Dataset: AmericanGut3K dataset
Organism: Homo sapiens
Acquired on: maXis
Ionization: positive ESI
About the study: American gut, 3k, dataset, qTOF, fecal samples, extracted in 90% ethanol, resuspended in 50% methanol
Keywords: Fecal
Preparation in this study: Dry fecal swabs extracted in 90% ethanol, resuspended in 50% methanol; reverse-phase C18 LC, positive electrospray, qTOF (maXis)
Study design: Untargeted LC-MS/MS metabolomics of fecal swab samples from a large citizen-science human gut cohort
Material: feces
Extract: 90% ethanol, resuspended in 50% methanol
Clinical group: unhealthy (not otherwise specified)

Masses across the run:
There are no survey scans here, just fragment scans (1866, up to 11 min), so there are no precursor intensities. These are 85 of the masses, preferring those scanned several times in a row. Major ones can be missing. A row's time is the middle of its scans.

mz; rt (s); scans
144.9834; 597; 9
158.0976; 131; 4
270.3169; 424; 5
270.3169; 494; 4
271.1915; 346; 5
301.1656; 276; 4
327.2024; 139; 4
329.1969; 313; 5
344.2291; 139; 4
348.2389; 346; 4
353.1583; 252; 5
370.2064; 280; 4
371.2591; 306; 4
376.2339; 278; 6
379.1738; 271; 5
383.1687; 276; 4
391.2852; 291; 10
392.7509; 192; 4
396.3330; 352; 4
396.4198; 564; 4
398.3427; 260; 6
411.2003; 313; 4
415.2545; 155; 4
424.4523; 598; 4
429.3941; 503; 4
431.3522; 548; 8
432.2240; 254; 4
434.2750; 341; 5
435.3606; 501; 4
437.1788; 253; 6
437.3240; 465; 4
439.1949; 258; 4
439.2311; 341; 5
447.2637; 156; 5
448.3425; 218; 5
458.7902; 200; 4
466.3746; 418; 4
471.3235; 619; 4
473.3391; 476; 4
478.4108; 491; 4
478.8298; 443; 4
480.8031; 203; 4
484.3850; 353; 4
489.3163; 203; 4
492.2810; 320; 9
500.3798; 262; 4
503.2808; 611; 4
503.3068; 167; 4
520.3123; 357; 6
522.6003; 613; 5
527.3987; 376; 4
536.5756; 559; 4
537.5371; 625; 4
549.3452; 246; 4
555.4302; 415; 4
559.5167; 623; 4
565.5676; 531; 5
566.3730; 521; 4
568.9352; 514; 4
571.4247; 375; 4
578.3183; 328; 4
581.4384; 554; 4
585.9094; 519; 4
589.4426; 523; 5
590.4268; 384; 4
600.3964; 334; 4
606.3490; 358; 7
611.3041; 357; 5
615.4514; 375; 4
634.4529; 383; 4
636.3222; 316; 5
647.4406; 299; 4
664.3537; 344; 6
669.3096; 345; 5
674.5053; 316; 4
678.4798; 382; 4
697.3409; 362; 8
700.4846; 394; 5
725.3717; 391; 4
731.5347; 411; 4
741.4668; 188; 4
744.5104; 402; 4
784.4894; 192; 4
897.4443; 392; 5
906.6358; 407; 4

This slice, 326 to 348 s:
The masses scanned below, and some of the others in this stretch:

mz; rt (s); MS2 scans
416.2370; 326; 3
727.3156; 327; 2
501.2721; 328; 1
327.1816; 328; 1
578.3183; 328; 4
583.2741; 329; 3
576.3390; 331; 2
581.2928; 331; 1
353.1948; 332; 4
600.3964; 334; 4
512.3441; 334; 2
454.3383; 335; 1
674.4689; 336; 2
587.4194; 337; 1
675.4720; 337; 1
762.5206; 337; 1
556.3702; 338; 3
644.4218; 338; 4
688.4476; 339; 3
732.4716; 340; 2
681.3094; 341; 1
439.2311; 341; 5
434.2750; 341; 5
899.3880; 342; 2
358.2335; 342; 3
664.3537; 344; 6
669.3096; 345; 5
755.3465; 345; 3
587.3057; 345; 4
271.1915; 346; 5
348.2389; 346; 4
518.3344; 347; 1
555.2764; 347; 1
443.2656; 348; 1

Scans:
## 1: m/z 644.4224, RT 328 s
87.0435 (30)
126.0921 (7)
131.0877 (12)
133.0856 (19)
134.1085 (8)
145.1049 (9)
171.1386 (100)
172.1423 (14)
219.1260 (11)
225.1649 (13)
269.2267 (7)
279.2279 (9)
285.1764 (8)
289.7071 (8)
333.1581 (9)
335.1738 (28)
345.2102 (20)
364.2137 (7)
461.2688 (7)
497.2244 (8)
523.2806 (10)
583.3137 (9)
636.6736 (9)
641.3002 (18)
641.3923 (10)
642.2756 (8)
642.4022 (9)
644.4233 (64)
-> Tentative composition C30H62NO13+. Estimated probability 0.58.
Peak assignments:
m/z 87.0435 C4H7O2+
m/z 171.1386 C10H19O2+
m/z 219.1260 C13H17NO2+•
m/z 269.2267 C20H29+
m/z 335.1738 C18H25NO5+•
m/z 345.2102 C24H27NO+•
m/z 644.4233 precursor

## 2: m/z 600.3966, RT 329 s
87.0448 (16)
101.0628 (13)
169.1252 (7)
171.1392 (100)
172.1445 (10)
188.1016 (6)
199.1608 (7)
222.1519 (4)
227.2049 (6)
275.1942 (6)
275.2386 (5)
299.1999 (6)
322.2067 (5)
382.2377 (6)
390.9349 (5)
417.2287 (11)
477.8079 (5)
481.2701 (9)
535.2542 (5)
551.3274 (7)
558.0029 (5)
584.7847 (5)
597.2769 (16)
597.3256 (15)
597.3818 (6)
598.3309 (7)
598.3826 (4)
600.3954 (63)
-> Tentative composition C28H58NO12+. This scan alone may not settle the call.

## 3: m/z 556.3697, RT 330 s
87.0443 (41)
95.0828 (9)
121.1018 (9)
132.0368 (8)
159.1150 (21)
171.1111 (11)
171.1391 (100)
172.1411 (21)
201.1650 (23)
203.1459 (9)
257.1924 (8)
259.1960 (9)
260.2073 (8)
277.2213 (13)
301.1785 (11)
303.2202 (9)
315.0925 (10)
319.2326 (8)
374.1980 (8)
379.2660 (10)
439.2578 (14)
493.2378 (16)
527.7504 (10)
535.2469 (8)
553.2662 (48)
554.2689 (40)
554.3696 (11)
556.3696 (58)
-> Tentative composition C26H54NO11+. This scan alone may not settle the call.

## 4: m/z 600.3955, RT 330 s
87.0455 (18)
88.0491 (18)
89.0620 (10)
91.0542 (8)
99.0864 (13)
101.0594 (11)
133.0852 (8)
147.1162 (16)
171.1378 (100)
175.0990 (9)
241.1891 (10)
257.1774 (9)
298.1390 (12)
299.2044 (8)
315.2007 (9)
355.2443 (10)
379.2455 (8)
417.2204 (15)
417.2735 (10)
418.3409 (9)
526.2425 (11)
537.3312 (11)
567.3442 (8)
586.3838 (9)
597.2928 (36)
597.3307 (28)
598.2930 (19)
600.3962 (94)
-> The ion is C28H58NO12+. This scan alone may not settle the call.

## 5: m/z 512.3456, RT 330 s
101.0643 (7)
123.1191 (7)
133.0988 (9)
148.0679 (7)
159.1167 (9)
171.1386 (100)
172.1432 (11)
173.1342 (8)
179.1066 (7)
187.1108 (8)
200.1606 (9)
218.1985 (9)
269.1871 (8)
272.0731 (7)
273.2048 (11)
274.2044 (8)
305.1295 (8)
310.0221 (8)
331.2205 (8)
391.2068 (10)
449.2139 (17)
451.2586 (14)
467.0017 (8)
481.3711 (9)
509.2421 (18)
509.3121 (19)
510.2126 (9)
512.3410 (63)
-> By mass alone: 171.1386 C10H19O2+, 159.1167 C12H15+.

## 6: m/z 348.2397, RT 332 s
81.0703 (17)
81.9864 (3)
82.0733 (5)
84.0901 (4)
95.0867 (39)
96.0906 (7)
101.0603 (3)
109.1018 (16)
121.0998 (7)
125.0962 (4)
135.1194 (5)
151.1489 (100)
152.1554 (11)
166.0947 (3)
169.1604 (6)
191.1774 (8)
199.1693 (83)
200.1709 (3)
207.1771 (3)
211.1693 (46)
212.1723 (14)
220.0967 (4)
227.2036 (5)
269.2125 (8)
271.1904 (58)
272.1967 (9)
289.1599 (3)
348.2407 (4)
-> Likely formula C17H30O6 ([M+NH4]+, ion C17H34NO6+). This scan alone may not settle the call. Estimated probability 0.80.
Peak assignments:
m/z 81.0703 C6H9+
m/z 109.1018 C8H13+
m/z 125.0962 C8H13O+
m/z 199.1693 C12H23O2+
m/z 211.1693 C13H23O2+
m/z 271.1904 C15H27O4+ loss of C2H7NO2
m/z 348.2407 precursor

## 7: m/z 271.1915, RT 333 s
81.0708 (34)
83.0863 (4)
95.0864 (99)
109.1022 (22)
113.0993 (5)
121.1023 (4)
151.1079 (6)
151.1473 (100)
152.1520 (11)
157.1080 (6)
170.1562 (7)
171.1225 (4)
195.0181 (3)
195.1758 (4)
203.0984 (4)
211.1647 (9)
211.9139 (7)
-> The ion is C15H27O4+. This scan alone may not settle the call.

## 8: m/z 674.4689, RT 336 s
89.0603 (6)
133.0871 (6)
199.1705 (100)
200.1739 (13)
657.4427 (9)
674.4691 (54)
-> Tentative composition C32H68NO13+. The call may need more than this one scan.

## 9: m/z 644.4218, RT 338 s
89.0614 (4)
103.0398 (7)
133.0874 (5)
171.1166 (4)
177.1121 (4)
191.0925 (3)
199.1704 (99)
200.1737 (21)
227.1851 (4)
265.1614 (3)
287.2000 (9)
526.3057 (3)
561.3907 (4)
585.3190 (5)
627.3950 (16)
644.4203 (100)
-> Tentative composition C30H62NO13+. This scan alone may not settle the call.

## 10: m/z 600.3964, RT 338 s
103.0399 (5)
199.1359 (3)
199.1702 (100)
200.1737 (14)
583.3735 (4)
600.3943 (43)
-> Tentative composition C28H58NO12+. This scan alone may not settle the call.

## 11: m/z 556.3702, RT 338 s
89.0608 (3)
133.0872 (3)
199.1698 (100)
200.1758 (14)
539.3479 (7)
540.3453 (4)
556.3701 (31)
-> Likely CCCCCCCCCC(=O)OCCOCCOCCOCCOCCOCCOCCOCC(=O)O (C26H50O11, [M+NH4]+). Estimated probability 0.77. Likely class: Carboxylic acids and derivatives.
Peak assignments:
m/z 199.1698 C12H23O2+ (piece *CCOC(=O)CCCCCCCCC)
m/z 556.3701 precursor
Candidates for C26H50O11 [M+NH4]+, with the chance of each:
CCCCCCCCCC(=O)OCCOCCOCCOCCOCCOCCOCCOCC(=O)O, p=0.77
other, p=0.23

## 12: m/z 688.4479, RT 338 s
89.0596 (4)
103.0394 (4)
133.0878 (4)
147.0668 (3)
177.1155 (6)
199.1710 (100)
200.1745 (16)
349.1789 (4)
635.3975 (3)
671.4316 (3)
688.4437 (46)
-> Likely formula C32H62O14 ([M+NH4]+, ion C32H66NO14+).

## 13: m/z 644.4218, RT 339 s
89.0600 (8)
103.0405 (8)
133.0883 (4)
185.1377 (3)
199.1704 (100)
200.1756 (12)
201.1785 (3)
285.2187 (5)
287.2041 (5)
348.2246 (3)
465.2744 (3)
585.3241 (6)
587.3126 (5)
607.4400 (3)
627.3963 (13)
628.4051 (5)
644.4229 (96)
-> Tentative composition C30H62NO13+. This scan alone may not settle the call.

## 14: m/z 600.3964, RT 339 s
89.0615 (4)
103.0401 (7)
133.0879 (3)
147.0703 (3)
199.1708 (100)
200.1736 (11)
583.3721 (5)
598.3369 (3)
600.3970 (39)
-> Tentative composition C28H58NO12+. This scan alone may not settle the call.

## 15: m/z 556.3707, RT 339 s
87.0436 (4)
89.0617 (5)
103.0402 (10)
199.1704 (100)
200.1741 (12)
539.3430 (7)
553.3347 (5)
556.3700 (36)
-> Tentative composition C26H54NO11+. This scan alone may not settle the call.

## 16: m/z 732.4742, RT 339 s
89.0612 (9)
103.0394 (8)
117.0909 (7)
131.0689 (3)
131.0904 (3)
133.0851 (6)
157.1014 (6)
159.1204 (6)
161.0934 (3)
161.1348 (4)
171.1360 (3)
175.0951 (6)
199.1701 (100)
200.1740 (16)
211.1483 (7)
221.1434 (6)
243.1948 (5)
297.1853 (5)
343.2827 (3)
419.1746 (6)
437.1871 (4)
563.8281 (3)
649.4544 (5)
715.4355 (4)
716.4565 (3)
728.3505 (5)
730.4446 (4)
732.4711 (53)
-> Tentative composition C34H70NO15+. Estimated probability 0.58.
Peak assignments:
m/z 103.0394 C4H7O3+
m/z 117.0909 C6H13O2+
m/z 157.1014 C12H13+
m/z 175.0951 C8H15O4+
m/z 199.1701 C12H23O2+
m/z 211.1483 C16H19+
m/z 243.1948 C14H27O3+
m/z 297.1853 C20H25O2+
m/z 419.1746 C15H31O13+
m/z 732.4711 precursor

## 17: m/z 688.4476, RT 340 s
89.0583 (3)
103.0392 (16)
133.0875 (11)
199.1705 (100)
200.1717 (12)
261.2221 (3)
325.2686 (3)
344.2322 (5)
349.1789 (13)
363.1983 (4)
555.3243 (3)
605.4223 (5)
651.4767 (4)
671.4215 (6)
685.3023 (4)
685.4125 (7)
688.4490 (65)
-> Tentative composition C32H66NO14+.

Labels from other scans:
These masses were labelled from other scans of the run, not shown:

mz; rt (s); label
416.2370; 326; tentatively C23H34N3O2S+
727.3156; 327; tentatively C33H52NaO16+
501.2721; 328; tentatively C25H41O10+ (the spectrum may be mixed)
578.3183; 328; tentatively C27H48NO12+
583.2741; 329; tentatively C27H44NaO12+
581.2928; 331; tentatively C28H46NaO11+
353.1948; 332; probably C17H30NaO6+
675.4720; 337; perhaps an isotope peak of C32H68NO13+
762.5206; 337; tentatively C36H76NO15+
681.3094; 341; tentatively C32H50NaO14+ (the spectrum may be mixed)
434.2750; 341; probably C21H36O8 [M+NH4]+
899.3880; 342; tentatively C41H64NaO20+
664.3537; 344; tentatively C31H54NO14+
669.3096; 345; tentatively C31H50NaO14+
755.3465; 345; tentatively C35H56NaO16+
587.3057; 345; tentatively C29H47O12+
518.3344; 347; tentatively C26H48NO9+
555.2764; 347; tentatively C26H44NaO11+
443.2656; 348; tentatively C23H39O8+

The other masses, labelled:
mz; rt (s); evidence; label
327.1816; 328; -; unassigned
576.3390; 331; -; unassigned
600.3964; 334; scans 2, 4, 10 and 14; tentatively C28H58NO12+, in a PEG-type series, so probably a contaminant
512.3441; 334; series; probably an ethoxylated polymer, one of a series 44.026 Da apart in neutral mass
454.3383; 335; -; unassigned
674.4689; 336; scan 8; tentatively C32H68NO13+
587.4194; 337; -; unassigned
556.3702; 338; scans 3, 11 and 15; likely CCCCCCCCCC(=O)OCCOCCOCCOCCOCCOCCOCCOCC(=O)O, C26H50O11 [M+NH4]+, usually a lab contaminant
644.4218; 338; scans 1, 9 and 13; tentatively C30H62NO13+, in a PEG-type series, so probably a contaminant
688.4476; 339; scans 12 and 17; probably C32H62O14 [M+NH4]+, in a PEG-type series, so probably a contaminant
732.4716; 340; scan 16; tentatively C34H70NO15+, in a PEG-type series, so probably a contaminant
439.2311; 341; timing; probably [M+Na]+ of the molecule that gives 434.2750 (C21H36O8)
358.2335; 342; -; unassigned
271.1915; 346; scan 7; probably C15H27O4+
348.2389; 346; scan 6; probably C17H30O6 [M+NH4]+

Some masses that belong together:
- At 341 s, 2 masses probably come from one molecule, C21H36O8: 434.2750 [M+NH4]+ and 439.2311 [M+Na]+.